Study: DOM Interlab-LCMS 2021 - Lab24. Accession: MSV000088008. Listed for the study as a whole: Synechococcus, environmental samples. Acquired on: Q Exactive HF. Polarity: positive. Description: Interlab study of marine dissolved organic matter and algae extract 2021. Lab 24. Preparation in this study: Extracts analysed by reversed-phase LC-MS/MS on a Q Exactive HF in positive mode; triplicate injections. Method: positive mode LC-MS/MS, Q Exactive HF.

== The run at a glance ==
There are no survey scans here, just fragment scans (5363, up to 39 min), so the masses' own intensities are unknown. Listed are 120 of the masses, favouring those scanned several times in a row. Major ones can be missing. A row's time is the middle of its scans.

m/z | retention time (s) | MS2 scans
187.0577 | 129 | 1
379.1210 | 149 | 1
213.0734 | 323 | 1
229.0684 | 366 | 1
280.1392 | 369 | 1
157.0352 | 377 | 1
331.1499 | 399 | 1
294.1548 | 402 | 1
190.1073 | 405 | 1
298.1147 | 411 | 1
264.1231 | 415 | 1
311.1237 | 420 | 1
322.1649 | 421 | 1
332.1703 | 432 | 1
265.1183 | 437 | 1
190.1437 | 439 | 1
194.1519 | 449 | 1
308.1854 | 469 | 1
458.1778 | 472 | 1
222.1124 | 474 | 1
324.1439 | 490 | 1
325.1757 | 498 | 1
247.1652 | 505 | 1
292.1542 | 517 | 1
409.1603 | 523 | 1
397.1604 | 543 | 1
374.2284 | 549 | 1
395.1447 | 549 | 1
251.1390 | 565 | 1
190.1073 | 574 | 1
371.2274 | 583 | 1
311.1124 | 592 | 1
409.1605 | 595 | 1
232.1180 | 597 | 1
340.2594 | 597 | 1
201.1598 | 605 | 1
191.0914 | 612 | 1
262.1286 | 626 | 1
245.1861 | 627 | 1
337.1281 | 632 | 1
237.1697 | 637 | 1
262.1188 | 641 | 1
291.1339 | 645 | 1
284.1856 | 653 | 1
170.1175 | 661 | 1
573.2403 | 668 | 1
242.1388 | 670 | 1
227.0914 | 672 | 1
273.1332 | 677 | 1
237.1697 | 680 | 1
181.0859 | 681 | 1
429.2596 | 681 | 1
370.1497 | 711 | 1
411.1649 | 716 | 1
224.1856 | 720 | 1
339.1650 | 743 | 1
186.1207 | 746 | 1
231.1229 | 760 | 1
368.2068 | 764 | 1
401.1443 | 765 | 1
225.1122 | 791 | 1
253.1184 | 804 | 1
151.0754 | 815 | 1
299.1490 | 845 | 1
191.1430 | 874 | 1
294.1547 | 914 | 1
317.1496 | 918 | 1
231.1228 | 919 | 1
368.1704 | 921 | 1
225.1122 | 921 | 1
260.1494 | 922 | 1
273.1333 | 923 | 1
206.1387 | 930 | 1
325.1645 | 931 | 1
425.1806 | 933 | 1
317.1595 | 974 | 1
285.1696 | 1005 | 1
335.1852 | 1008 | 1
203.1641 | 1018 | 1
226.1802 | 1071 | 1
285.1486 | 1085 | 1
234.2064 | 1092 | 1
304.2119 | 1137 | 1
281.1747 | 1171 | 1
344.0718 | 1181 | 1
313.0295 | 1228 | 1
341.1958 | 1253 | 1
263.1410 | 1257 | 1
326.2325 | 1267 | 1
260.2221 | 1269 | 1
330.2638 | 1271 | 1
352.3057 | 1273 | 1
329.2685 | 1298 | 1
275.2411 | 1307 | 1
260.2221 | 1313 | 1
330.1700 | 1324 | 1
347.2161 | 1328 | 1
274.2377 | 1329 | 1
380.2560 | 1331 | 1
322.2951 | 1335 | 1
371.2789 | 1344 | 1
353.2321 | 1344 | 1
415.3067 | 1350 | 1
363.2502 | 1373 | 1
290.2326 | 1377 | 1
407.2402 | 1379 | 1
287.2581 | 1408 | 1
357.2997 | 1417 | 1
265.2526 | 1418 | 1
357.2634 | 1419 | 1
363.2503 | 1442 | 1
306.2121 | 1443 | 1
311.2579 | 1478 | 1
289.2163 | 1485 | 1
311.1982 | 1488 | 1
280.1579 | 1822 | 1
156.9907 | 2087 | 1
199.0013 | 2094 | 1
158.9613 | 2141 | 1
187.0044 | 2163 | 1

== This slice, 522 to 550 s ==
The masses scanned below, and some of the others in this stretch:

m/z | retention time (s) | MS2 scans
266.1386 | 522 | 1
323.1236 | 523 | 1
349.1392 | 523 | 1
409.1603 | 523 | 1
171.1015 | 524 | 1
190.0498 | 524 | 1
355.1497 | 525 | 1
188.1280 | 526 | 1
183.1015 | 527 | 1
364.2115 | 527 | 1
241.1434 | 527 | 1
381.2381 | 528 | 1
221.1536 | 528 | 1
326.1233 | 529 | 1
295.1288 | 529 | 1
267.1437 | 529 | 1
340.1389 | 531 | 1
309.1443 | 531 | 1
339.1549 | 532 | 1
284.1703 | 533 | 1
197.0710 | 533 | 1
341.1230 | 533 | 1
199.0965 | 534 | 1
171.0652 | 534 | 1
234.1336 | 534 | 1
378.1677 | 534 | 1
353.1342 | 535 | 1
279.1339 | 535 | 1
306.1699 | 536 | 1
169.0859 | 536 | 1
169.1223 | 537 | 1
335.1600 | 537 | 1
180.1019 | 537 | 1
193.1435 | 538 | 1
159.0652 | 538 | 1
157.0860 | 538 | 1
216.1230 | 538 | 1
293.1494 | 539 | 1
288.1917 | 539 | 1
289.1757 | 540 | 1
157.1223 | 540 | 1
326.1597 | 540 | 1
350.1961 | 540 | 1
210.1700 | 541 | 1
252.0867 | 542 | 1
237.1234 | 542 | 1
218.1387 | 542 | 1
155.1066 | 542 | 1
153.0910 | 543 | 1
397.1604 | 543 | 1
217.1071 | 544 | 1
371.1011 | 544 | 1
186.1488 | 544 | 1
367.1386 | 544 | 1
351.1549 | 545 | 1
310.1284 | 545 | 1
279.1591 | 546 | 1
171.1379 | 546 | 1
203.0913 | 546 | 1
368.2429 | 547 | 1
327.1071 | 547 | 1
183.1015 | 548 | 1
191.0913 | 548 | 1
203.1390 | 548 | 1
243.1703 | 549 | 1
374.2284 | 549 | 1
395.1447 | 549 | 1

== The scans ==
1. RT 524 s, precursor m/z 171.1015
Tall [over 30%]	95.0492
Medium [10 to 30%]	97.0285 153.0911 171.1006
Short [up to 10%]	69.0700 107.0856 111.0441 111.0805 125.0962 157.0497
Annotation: The ion is C9H15O3+.
Assigned peaks: m/z 171.1006 precursor; m/z 153.0911 C9H13O2+ (loss of H2O); m/z 125.0962 C8H13O+ (loss of CH2O2); m/z 111.0805 C7H11O+ (loss of C2H4O2); m/z 111.0441 C6H7O2+ (loss of C3H8O); m/z 107.0856 C8H11+ (loss of CH2O2 + H2O); m/z 97.0285 C5H5O2+ (loss of C4H10O); m/z 95.0492 C6H7O+ (loss of C3H8O2); m/z 69.0700 C5H9+ (loss of C4H6O3)

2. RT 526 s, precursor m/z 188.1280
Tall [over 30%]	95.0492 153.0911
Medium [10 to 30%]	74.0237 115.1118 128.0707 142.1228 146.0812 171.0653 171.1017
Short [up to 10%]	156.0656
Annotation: The ion is C9H18NO3+.
Assigned peaks: m/z 171.1017 C9H15O3+ (loss of NH3); m/z 153.0911 C9H13O2+ (loss of H2O + NH3); m/z 146.0812 C6H12NO3+ (loss of C3H6); m/z 142.1228 C8H16NO+ (loss of CH2O2); m/z 128.0707 C6H10NO2+ (loss of C3H8O); m/z 115.1118 C7H15O+ (loss of C2H3NO2); m/z 95.0492 C6H7O+; m/z 74.0237 C2H4NO2+ (loss of C7H14O)

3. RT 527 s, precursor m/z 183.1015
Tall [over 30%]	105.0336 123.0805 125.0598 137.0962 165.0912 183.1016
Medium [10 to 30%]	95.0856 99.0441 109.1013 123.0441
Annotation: C10H15O3+; most likely C10H14O3 as [M+H]+. No structure assigned.
Assigned peaks: m/z 183.1016 precursor; m/z 165.0912 C10H13O2+ (loss of H2O); m/z 137.0962 C9H13O+ (loss of CH2O2); m/z 125.0598 C7H9O2+ (loss of C3H6O); m/z 123.0805 C8H11O+ (loss of C2H4O2); m/z 123.0441 C7H7O2+ (loss of C3H8O); m/z 109.1013 C8H13+ (loss of C2H2O3); m/z 105.0336 C7H5O+; m/z 99.0441 C5H7O2+ (loss of C5H8O); m/z 95.0856 C7H11+ (loss of C3H4O3)

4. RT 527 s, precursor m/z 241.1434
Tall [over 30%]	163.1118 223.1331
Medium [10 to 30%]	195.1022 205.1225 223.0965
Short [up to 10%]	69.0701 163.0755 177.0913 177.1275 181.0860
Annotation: C13H21O4+; most likely C13H20O4 as [M+H]+. No structure assigned.
Assigned peaks: m/z 223.1331 C13H19O3+ (loss of H2O); m/z 205.1225 C13H17O2+ (loss of 2 H2O); m/z 195.1022 C11H15O3+ (loss of C2H6O); m/z 181.0860 C10H13O3+ (loss of C3H8O); m/z 177.1275 C12H17O+ (loss of CH2O2 + H2O); m/z 177.0913 C11H13O2+; m/z 163.1118 C11H15O+ (loss of C2H6O3); m/z 163.0755 C10H11O2+; m/z 69.0701 C5H9+ (loss of C8H12O4)

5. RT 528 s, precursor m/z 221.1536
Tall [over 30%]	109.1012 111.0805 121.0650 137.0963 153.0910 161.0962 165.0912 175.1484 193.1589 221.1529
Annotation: The ion is C14H21O2+.
Assigned peaks: m/z 221.1529 precursor; m/z 193.1589 C13H21O+ (loss of CO); m/z 175.1484 C13H19+ (loss of CH2O2); m/z 165.0912 C10H13O2+ (loss of C4H8); m/z 161.0962 C11H13O+ (loss of C3H8O); m/z 153.0910 C9H13O2+ (loss of C5H8); m/z 137.0963 C9H13O+ (loss of C5H8O); m/z 121.0650 C8H9O+ (loss of C6H12O); m/z 111.0805 C7H11O+ (loss of C7H10O); m/z 109.1012 C8H13+ (loss of C6H8O2)

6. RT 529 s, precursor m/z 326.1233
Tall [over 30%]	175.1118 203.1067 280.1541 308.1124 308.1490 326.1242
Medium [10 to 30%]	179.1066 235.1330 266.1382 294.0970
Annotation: The ion is C15H20NO7+.
Assigned peaks: m/z 326.1242 precursor; m/z 308.1124 C15H18NO6+ (loss of H2O); m/z 294.0970 C14H16NO6+ (loss of CH4O); m/z 235.1330 C14H19O3+ (loss of CHNO4); m/z 203.1067 C13H15O2+ (loss of C2H5NO5); m/z 179.1066 C11H15O2+ (loss of C4H5NO5); m/z 175.1118 C12H15O+ (loss of C3H5NO6)

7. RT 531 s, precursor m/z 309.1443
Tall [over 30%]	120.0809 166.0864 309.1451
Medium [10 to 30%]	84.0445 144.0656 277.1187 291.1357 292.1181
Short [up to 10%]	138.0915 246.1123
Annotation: The ion is C15H21N2O5+. Class: Carboxylic acids and derivatives.
Assigned peaks: m/z 309.1451 precursor; m/z 292.1181 C15H18NO5+ (loss of NH3); m/z 277.1187 C14H17N2O4+ (loss of CH4O); m/z 246.1123 C14H16NO3+ (loss of CH5NO2); m/z 166.0864 C9H12NO2+ (loss of C6H9NO3); m/z 144.0656 C6H10NO3+ (loss of C9H11NO2); m/z 138.0915 C8H12NO+ (loss of C7H9NO4); m/z 120.0809 C8H10N+ (loss of C7H11NO5); m/z 84.0445 C4H6NO+

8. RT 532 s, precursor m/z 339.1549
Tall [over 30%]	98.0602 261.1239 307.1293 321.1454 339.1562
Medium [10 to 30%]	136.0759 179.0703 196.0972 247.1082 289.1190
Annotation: C16H23N2O6+; most likely C16H22N2O6 as [M+H]+. No structure assigned. Class: Carboxylic acids and derivatives.
Assigned peaks: m/z 339.1562 precursor; m/z 321.1454 C16H21N2O5+ (loss of H2O); m/z 307.1293 C15H19N2O5+ (loss of CH4O); m/z 289.1190 C15H17N2O4+; m/z 261.1239 C14H17N2O3+ (loss of C2H6O3); m/z 247.1082 C13H15N2O3+ (loss of C3H8O3); m/z 196.0972 C10H14NO3+ (loss of C6H9NO3); m/z 179.0703 C10H11O3+ (loss of C6H12N2O3); m/z 136.0759 C8H10NO+; m/z 98.0602 C5H8NO+

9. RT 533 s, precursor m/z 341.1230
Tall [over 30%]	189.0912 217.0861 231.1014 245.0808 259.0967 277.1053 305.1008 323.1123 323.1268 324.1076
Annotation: C16H21O8+; most likely C16H20O8 as [M+H]+. No structure assigned.
Assigned peaks: m/z 323.1123 C16H19O7+ (loss of H2O); m/z 259.0967 C15H15O4+; m/z 245.0808 C14H13O4+; m/z 231.1014 C14H15O3+ (loss of C2H6O5); m/z 217.0861 C13H13O3+ (loss of C3H8O5); m/z 189.0912 C12H13O2+ (loss of C4H8O6)

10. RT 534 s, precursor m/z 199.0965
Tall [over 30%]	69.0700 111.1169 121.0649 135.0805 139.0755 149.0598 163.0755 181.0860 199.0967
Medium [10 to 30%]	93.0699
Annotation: The ion is C10H15O4+.
Assigned peaks: m/z 199.0967 precursor; m/z 181.0860 C10H13O3+ (loss of H2O); m/z 163.0755 C10H11O2+ (loss of 2 H2O); m/z 149.0598 C9H9O2+; m/z 139.0755 C8H11O2+ (loss of C2H4O2); m/z 135.0805 C9H11O+ (loss of CH2O2 + H2O); m/z 121.0649 C8H9O+ (loss of C2H6O3); m/z 111.1169 C8H15+ (loss of C2O4); m/z 93.0699 C7H9+ (loss of C3H6O4); m/z 69.0700 C5H9+ (loss of C5H6O4)

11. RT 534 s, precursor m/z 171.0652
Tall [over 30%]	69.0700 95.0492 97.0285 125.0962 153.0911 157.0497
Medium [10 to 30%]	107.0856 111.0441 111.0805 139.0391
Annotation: The ion is C8H11O4+.
Assigned peaks: m/z 157.0497 C7H9O4+ (loss of CH2); m/z 139.0391 C7H7O3+ (loss of CH4O); m/z 111.0441 C6H7O2+ (loss of C2H4O2); m/z 97.0285 C5H5O2+ (loss of C3H6O2); m/z 95.0492 C6H7O+ (loss of C2H4O3); m/z 69.0700 C5H9+ (loss of C3H2O4)

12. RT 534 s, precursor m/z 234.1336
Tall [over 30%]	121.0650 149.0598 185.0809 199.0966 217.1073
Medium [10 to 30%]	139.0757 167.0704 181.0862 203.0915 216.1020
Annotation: C10H20NO5+; most likely C10H16O5 as [M+NH4]+. No structure assigned.
Assigned peaks: m/z 217.1073 C10H17O5+ (loss of NH3); m/z 203.0915 C9H15O5+ (loss of CH5N); m/z 199.0966 C10H15O4+ (loss of H2O + NH3); m/z 185.0809 C9H13O4+; m/z 181.0862 C10H13O3+ (loss of 2 H2O + NH3); m/z 167.0704 C9H11O3+; m/z 149.0598 C9H9O2+; m/z 139.0757 C8H11O2+; m/z 121.0650 C8H9O+

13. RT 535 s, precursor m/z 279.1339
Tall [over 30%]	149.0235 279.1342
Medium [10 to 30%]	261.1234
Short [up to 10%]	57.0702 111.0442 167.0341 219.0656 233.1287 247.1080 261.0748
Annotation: The ion is C14H19N2O4+.
Assigned peaks: m/z 279.1342 precursor; m/z 261.1234 C14H17N2O3+ (loss of H2O); m/z 247.1080 C13H15N2O3+ (loss of CH4O); m/z 219.0656 C12H11O4+ (loss of C2H8N2); m/z 149.0235 C8H5O3+ (loss of C6H14N2O); m/z 57.0702 C4H9+

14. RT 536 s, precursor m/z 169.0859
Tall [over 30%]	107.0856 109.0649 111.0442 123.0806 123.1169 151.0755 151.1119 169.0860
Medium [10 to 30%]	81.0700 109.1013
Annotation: The ion is C9H13O3+.
Assigned peaks: m/z 169.0860 precursor; m/z 151.0755 C9H11O2+ (loss of H2O); m/z 123.0806 C8H11O+ (loss of CH2O2); m/z 111.0442 C6H7O2+ (loss of C3H6O); m/z 109.0649 C7H9O+ (loss of C2H4O2); m/z 107.0856 C8H11+ (loss of CH2O3); m/z 81.0700 C6H9+ (loss of C3H4O3)

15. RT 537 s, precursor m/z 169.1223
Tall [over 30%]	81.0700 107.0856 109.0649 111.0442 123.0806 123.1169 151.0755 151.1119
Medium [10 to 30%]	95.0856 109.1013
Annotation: The ion is C10H17O2+.
Assigned peaks: m/z 151.1119 C10H15O+ (loss of H2O); m/z 123.1169 C9H15+ (loss of CH2O2); m/z 123.0806 C8H11O+ (loss of C2H6O); m/z 111.0442 C6H7O2+ (loss of C4H10); m/z 109.1013 C8H13+ (loss of C2H4O2); m/z 109.0649 C7H9O+ (loss of C3H8O); m/z 107.0856 C8H11+ (loss of C2H6O2); m/z 95.0856 C7H11+ (loss of C3H6O2); m/z 81.0700 C6H9+ (loss of C4H8O2)

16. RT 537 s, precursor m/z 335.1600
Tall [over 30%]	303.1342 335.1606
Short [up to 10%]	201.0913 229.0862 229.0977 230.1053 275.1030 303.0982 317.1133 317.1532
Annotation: Best ion formula, uncertain: C17H23N2O5+.
Assigned peaks: m/z 335.1606 precursor; m/z 303.1342 C16H19N2O4+ (loss of CH4O); m/z 275.1030 C14H15N2O4+ (loss of C3H8O); m/z 229.0977 C13H13N2O2+ (loss of C4H10O3); m/z 229.0862 C14H13O3+ (loss of C3H10N2O2)

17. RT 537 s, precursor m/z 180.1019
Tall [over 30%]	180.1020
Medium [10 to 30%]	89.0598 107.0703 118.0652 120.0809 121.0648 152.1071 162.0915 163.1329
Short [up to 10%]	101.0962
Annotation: C10H14NO2+; most likely C10H13NO2 as [M+H]+. No structure assigned.
Assigned peaks: m/z 180.1020 precursor; m/z 162.0915 C10H12NO+ (loss of H2O); m/z 152.1071 C9H14NO+ (loss of CO); m/z 121.0648 C8H9O+ (loss of C2H5NO); m/z 120.0809 C8H10N+ (loss of C2H4O2); m/z 118.0652 C8H8N+ (loss of C2H6O2)
Chance of each structure for C10H13NO2 [M+H]+: Methyl l-phenylalaninate, COC(=O)C(N)Cc1ccccc1: 0.14; other: 0.86

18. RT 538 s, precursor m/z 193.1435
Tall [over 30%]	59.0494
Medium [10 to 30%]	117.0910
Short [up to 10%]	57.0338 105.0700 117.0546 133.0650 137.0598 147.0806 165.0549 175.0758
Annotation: C9H21O4+; most likely C9H20O4 as [M+H]+. No structure assigned. Class: Organooxygen compounds.
Assigned peaks: m/z 117.0910 C6H13O2+ (loss of C3H8O2); m/z 59.0494 C3H7O+ (loss of C6H14O3); m/z 57.0338 C3H5O+
Chance of each structure for C9H20O4 [M+H]+: 2-[2-(2-hydroxypropoxy)propoxy]propan-1-ol, CC(O)COC(C)COC(C)CO: 0.22; 3-[3-(3-hydroxypropoxy)propoxy]propan-1-ol, OCCCOCCCOCCCO: 0.07; other: 0.71

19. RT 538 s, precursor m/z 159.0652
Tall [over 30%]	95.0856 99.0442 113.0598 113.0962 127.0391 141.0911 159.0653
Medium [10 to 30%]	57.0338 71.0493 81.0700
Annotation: The ion is C7H11O4+.
Assigned peaks: m/z 159.0653 precursor; m/z 127.0391 C6H7O3+ (loss of CH4O); m/z 113.0598 C6H9O2+ (loss of CH2O2); m/z 99.0442 C5H7O2+ (loss of C2H4O2); m/z 81.0700 C6H9+ (loss of CH2O4); m/z 71.0493 C4H7O+ (loss of C3H4O3); m/z 57.0338 C3H5O+ (loss of C4H6O3)

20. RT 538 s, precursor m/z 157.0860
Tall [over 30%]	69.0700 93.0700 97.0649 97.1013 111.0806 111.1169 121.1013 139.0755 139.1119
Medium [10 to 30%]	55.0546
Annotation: The ion is C8H13O3+.
Assigned peaks: m/z 139.0755 C8H11O2+ (loss of H2O); m/z 111.0806 C7H11O+ (loss of CH2O2); m/z 97.0649 C6H9O+ (loss of C2H4O2); m/z 93.0700 C7H9+ (loss of CH2O2 + H2O); m/z 69.0700 C5H9+ (loss of C3H4O3); m/z 55.0546 C4H7+ (loss of C4H6O3)

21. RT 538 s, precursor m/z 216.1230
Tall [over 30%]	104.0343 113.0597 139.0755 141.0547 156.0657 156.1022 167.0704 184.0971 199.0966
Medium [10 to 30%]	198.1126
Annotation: C10H18NO4+; most likely C10H17NO4 as [M+H]+. No structure assigned.
Assigned peaks: m/z 199.0966 C10H15O4+ (loss of NH3); m/z 198.1126 C10H16NO3+ (loss of H2O); m/z 184.0971 C9H14NO3+ (loss of CH4O); m/z 167.0704 C9H11O3+; m/z 156.1022 C8H14NO2+ (loss of C2H4O2); m/z 156.0657 C7H10NO3+ (loss of C3H8O); m/z 141.0547 C7H9O3+ (loss of C3H9NO); m/z 139.0755 C8H11O2+ (loss of C2H7NO2); m/z 113.0597 C6H9O2+ (loss of C4H9NO2); m/z 104.0343 C3H6NO3+ (loss of C7H12O)

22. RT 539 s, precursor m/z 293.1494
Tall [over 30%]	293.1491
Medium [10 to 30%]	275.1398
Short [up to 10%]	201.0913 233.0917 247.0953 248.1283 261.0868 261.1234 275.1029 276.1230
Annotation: The ion is C15H21N2O4+.
Assigned peaks: m/z 293.1491 precursor; m/z 276.1230 C15H18NO4+ (loss of NH3); m/z 275.1398 C15H19N2O3+ (loss of H2O); m/z 261.1234 C14H17N2O3+ (loss of CH4O); m/z 248.1283 C14H18NO3+ (loss of CH3NO); m/z 233.0917 C12H13N2O3+ (loss of C3H8O); m/z 201.0913 C13H13O2+ (loss of C2H8N2O2)

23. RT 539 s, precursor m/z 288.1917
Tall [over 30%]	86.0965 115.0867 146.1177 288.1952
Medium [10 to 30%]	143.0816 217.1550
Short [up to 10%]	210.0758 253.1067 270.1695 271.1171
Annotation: C13H26N3O4+; most likely C13H25N3O4 as [M+H]+. No structure assigned. Class: Polypeptides.
Assigned peaks: m/z 288.1952 precursor; m/z 217.1550 C10H21N2O3+ (loss of C3H5NO); m/z 146.1177 C7H16NO2+ (loss of C6H10N2O2); m/z 143.0816 C6H11N2O2+ (loss of C7H15NO2); m/z 115.0867 C5H11N2O+ (loss of C8H15NO3); m/z 86.0965 C5H12N+
Chance of each structure for C13H25N3O4 [M+H]+: COC(=O)C(CC(C)C)NC(=O)C(C)NC(=O)C(C)N (in silico): 0.12; CCC(C)C(NC(=O)C(C)NC(=O)C(C)N)C(=O)OC (in silico): 0.04; other: 0.84

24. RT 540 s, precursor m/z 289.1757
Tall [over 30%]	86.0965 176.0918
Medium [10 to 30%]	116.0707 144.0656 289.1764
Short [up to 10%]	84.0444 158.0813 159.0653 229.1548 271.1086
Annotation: C13H25N2O5+; most likely C13H24N2O5 as [M+H]+. No structure assigned. Class: Carboxylic acids and derivatives.
Assigned peaks: m/z 289.1764 precursor; m/z 229.1548 C11H21N2O3+ (loss of C2H4O2); m/z 176.0918 C7H14NO4+ (loss of C6H11NO); m/z 159.0653 C7H11O4+ (loss of C6H14N2O); m/z 158.0813 C7H12NO3+ (loss of C6H13NO2); m/z 144.0656 C6H10NO3+ (loss of C7H15NO2); m/z 116.0707 C5H10NO2+ (loss of C8H15NO3); m/z 86.0965 C5H12N+; m/z 84.0444 C4H6NO+

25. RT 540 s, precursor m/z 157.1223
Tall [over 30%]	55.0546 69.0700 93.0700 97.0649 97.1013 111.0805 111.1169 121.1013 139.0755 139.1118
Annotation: C9H17O2+; most likely C9H16O2 as [M+H]+. No structure assigned.
Assigned peaks: m/z 139.1118 C9H15O+ (loss of H2O); m/z 121.1013 C9H13+ (loss of 2 H2O); m/z 111.1169 C8H15+ (loss of CH2O2); m/z 111.0805 C7H11O+ (loss of C2H6O); m/z 97.1013 C7H13+ (loss of C2H4O2); m/z 97.0649 C6H9O+ (loss of C3H8O); m/z 93.0700 C7H9+; m/z 69.0700 C5H9+ (loss of C4H8O2); m/z 55.0546 C4H7+ (loss of C5H10O2)

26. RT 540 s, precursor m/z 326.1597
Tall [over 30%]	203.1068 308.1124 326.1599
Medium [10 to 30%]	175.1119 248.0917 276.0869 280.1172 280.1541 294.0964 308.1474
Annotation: C16H24NO6+; most likely C16H23NO6 as [M+H]+. No structure assigned. Class: Carboxylic acids and derivatives.
Assigned peaks: m/z 326.1599 precursor; m/z 280.1541 C15H22NO4+ (loss of CH2O2); m/z 280.1172 C14H18NO5+ (loss of C2H6O); m/z 248.0917 C13H14NO4+; m/z 203.1068 C13H15O2+ (loss of C3H9NO4); m/z 175.1119 C12H15O+ (loss of C4H9NO5)

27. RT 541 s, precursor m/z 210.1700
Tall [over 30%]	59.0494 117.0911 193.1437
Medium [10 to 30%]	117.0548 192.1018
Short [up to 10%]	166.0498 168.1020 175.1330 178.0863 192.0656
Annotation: Comes out with scan 18, and the two masses fit one molecule, C9H20O4, as [M+H]+ there and [M+NH4]+ here. The ion is then C9H24NO4+.
Assigned peaks: m/z 193.1437 C9H21O4+ (loss of NH3); m/z 175.1330 C9H19O3+ (loss of H2O + NH3); m/z 117.0911 C6H13O2+; m/z 59.0494 C3H7O+

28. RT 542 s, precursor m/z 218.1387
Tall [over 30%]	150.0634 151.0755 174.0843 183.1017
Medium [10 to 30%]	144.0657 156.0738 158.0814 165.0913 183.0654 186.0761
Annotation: The ion is C10H20NO4+.
Assigned peaks: m/z 183.1017 C10H15O3+ (loss of H2O + NH3); m/z 165.0913 C10H13O2+ (loss of 2 H2O + NH3); m/z 158.0814 C7H12NO3+ (loss of C3H8O); m/z 151.0755 C9H11O2+; m/z 144.0657 C6H10NO3+ (loss of C4H10O)

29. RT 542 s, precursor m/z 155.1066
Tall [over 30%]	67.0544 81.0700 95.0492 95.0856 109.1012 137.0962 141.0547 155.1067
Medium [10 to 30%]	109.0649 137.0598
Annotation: C9H15O2+; most likely C9H14O2 as [M+H]+. No structure assigned.
Assigned peaks: m/z 155.1067 precursor; m/z 137.0962 C9H13O+ (loss of H2O); m/z 109.1012 C8H13+ (loss of CH2O2); m/z 109.0649 C7H9O+ (loss of C2H6O); m/z 95.0856 C7H11+ (loss of C2H4O2); m/z 95.0492 C6H7O+ (loss of C3H8O); m/z 81.0700 C6H9+ (loss of C3H6O2); m/z 67.0544 C5H7+ (loss of C4H8O2)

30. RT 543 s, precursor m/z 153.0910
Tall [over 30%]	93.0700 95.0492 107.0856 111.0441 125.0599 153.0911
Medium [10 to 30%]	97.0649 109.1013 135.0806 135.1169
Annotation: The ion is C9H13O2+.
Assigned peaks: m/z 153.0911 precursor; m/z 135.0806 C9H11O+ (loss of H2O); m/z 125.0599 C7H9O2+ (loss of C2H4); m/z 111.0441 C6H7O2+ (loss of C3H6); m/z 109.1013 C8H13+ (loss of CO2); m/z 107.0856 C8H11+ (loss of CH2O2); m/z 97.0649 C6H9O+ (loss of C3H4O); m/z 95.0492 C6H7O+ (loss of C3H6O); m/z 93.0700 C7H9+ (loss of C2H4O2)

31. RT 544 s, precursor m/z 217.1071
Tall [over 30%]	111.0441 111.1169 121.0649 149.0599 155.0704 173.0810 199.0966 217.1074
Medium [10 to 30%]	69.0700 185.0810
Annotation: The ion is C10H17O5+.
Assigned peaks: m/z 217.1074 precursor; m/z 199.0966 C10H15O4+ (loss of H2O); m/z 185.0810 C9H13O4+ (loss of CH4O); m/z 173.0810 C8H13O4+ (loss of C2H4O); m/z 155.0704 C8H11O3+ (loss of C2H6O2); m/z 149.0599 C9H9O2+; m/z 121.0649 C8H9O+; m/z 111.1169 C8H15+ (loss of C2H2O5); m/z 111.0441 C6H7O2+ (loss of C4H10O3); m/z 69.0700 C5H9+ (loss of C5H8O5)

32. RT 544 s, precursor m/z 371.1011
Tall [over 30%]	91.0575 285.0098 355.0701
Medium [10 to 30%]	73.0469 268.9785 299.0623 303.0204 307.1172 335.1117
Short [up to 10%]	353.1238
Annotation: Likely siloxane background ion.

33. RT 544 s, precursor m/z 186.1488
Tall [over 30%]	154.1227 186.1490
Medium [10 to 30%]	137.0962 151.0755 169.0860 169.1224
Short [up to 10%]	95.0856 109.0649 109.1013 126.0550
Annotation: C10H20NO2+; most likely C10H19NO2 as [M+H]+. No structure assigned.
Assigned peaks: m/z 186.1490 precursor; m/z 169.1224 C10H17O2+ (loss of NH3); m/z 154.1227 C9H16NO+ (loss of CH4O); m/z 137.0962 C9H13O+; m/z 109.1013 C8H13+ (loss of C2H7NO2); m/z 109.0649 C7H9O+; m/z 95.0856 C7H11+ (loss of C3H9NO2)
Chance of each structure for C10H19NO2 [M+H]+: methyl 2-[1-(aminomethyl)cyclohexyl]acetate, COC(=O)CC1(CN)CCCCC1: 0.21; Atagabalin, CC1CC(CN)(CC(=O)O)CC1C: 0.04; other: 0.75

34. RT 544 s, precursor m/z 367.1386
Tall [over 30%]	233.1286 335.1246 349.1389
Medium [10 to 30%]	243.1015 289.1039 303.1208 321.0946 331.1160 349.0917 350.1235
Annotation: The ion is C18H23O8+. A better scan would help confirm this.

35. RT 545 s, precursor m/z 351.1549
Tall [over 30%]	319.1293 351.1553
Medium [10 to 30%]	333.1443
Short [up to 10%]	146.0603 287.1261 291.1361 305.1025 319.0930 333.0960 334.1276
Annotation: Best ion formula, uncertain: C17H23N2O6+. A better scan would help confirm this.
Assigned peaks: m/z 351.1553 precursor; m/z 333.1443 C17H21N2O5+ (loss of H2O); m/z 319.1293 C16H19N2O5+ (loss of CH4O); m/z 305.1025 C16H17O6+ (loss of CH6N2); m/z 146.0603 C9H8NO+

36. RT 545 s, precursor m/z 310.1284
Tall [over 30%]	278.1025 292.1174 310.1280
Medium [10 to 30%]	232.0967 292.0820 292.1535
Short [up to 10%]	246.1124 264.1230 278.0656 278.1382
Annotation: C15H20NO6+; most likely C15H19NO6 as [M+H]+. No structure assigned.
Assigned peaks: m/z 310.1280 precursor; m/z 292.1174 C15H18NO5+ (loss of H2O); m/z 278.1025 C14H16NO5+ (loss of CH4O); m/z 264.1230 C14H18NO4+ (loss of CH2O2); m/z 246.1124 C14H16NO3+ (loss of CH2O2 + H2O); m/z 232.0967 C13H14NO3+ (loss of C2H6O3)

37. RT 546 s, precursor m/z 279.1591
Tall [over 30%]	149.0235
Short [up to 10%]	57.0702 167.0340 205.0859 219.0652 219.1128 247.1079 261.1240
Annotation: [M+H]+ of C16H22O4; a weak lead is Dibutyl phthalate, CCCCOC(=O)c1ccccc1C(=O)OCCCC or something close to it. Class: Benzene and substituted derivatives.
Assigned peaks: m/z 149.0235 C8H5O3+ (loss of C8H18O); m/z 57.0702 C4H9+

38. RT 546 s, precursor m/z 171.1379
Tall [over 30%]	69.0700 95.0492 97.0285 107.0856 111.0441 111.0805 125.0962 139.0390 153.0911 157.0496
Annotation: C10H19O2+; most likely C10H18O2 as [M+H]+. No structure assigned.

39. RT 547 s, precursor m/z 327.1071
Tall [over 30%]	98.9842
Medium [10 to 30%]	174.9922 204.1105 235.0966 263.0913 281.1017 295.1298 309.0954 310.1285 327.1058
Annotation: C15H19O8+; most likely C15H18O8 as [M+H]+. No structure assigned.

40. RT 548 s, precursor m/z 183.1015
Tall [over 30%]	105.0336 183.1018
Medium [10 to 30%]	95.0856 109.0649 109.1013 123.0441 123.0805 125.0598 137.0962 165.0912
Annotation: C10H15O3+; most likely C10H14O3 as [M+H]+. No structure assigned.
Assigned peaks: m/z 183.1018 precursor; m/z 165.0912 C10H13O2+ (loss of H2O); m/z 137.0962 C9H13O+ (loss of CH2O2); m/z 125.0598 C7H9O2+ (loss of C3H6O); m/z 123.0805 C8H11O+ (loss of C2H4O2); m/z 123.0441 C7H7O2+ (loss of C3H8O); m/z 109.1013 C8H13+ (loss of C2H2O3); m/z 109.0649 C7H9O+ (loss of C3H6O2); m/z 105.0336 C7H5O+; m/z 95.0856 C7H11+ (loss of C3H4O3)

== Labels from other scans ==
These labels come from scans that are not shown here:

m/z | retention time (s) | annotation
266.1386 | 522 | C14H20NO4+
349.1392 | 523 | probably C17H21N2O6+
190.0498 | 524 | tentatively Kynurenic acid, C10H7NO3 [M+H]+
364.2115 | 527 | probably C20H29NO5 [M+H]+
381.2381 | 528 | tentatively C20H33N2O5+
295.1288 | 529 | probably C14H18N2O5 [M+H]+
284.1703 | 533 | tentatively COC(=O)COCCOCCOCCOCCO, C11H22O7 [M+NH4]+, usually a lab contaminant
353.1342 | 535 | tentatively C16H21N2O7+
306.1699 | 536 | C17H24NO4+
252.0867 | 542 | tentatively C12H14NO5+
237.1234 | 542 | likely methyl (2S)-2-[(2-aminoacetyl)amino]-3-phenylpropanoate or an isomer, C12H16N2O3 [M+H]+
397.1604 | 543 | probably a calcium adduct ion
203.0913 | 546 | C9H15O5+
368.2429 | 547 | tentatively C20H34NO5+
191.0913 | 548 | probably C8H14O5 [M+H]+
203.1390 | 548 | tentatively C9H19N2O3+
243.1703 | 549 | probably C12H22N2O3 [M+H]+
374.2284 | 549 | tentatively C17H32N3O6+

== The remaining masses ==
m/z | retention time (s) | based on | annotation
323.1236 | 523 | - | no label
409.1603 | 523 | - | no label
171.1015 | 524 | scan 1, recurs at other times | C9H15O3+ (perhaps background, or a peak's tail)
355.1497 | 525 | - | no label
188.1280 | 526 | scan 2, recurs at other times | C9H18NO3+ (perhaps background, or a peak's tail)
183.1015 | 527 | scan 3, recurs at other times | probably C10H14O3 [M+H]+ (perhaps background, or a peak's tail)
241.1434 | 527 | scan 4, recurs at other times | probably C13H20O4 [M+H]+ (perhaps background, or a peak's tail)
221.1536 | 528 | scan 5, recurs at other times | C14H21O2+ (perhaps background, or a peak's tail)
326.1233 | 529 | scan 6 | C15H20NO7+
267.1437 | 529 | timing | probably [M+H]+ of the molecule that gives 284.1703 (tentatively COC(=O)COCCOCCOCCOCCO), usually a lab contaminant
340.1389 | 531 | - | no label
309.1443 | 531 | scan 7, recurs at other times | C15H21N2O5+ (perhaps background, or a peak's tail)
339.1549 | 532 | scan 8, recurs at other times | probably C16H22N2O6 [M+H]+ (perhaps background, or a peak's tail)
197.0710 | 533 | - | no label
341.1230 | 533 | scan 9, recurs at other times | probably C16H20O8 [M+H]+ (perhaps background, or a peak's tail)
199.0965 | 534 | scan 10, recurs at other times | C10H15O4+ (perhaps background, or a peak's tail)
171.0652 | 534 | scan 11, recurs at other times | C8H11O4+ (perhaps background, or a peak's tail)
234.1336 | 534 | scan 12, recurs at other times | probably C10H16O5 [M+NH4]+ (perhaps background, or a peak's tail)
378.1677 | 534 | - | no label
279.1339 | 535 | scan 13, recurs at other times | C14H19N2O4+ (perhaps background, or a peak's tail)
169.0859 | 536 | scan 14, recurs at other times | C9H13O3+ (perhaps background, or a peak's tail)
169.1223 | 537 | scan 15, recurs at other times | C10H17O2+ (perhaps background, or a peak's tail)
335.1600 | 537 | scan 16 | tentatively C17H23N2O5+
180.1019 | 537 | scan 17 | probably C10H13NO2 [M+H]+
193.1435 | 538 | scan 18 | probably C9H20O4 [M+H]+
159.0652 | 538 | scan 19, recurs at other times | C7H11O4+ (perhaps background, or a peak's tail)
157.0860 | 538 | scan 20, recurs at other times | C8H13O3+ (perhaps background, or a peak's tail)
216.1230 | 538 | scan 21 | probably C10H17NO4 [M+H]+
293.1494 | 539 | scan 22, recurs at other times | C15H21N2O4+ (perhaps background, or a peak's tail)
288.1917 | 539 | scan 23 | probably C13H25N3O4 [M+H]+
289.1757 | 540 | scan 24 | probably C13H24N2O5 [M+H]+
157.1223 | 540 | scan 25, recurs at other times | probably C9H16O2 [M+H]+ (perhaps background, or a peak's tail)
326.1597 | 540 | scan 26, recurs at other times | probably C16H23NO6 [M+H]+ (perhaps background, or a peak's tail)
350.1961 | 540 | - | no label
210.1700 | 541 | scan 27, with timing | probably [M+NH4]+ of the molecule that gives 193.1435 (C9H20O4)
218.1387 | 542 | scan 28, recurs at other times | C10H20NO4+ (perhaps background, or a peak's tail)
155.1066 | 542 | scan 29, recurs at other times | probably C9H14O2 [M+H]+ (perhaps background, or a peak's tail)
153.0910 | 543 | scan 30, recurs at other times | C9H13O2+ (perhaps background, or a peak's tail)
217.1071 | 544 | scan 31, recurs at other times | C10H17O5+ (perhaps background, or a peak's tail)
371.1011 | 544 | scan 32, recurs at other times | probably a siloxane background ion (perhaps background, or a peak's tail)
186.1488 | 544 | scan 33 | probably C10H19NO2 [M+H]+
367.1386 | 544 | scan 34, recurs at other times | probably C18H23O8+ (perhaps background, or a peak's tail)
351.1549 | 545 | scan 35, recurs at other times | tentatively C17H23N2O6+ (perhaps background, or a peak's tail)
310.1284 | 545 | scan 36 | probably C15H19NO6 [M+H]+
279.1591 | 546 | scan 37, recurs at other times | tentatively Dibutyl phthalate or an isomer, C16H22O4 [M+H]+, usually a lab contaminant (perhaps background, or a peak's tail)
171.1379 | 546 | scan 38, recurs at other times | probably C10H18O2 [M+H]+ (perhaps background, or a peak's tail)
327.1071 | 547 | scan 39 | probably C15H18O8 [M+H]+
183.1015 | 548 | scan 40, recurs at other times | probably C10H14O3 [M+H]+ (perhaps background, or a peak's tail)
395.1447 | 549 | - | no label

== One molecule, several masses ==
- At 533 s, 2 masses probably come from one molecule, tentatively COC(=O)COCCOCCOCCOCCO (C11H22O7), usually a lab contaminant: 284.1703 [M+NH4]+ and 267.1437 [M+H]+.
- At 538 s, 2 masses probably come from one molecule, C9H20O4: 193.1435 [M+H]+ and 210.1700 [M+NH4]+.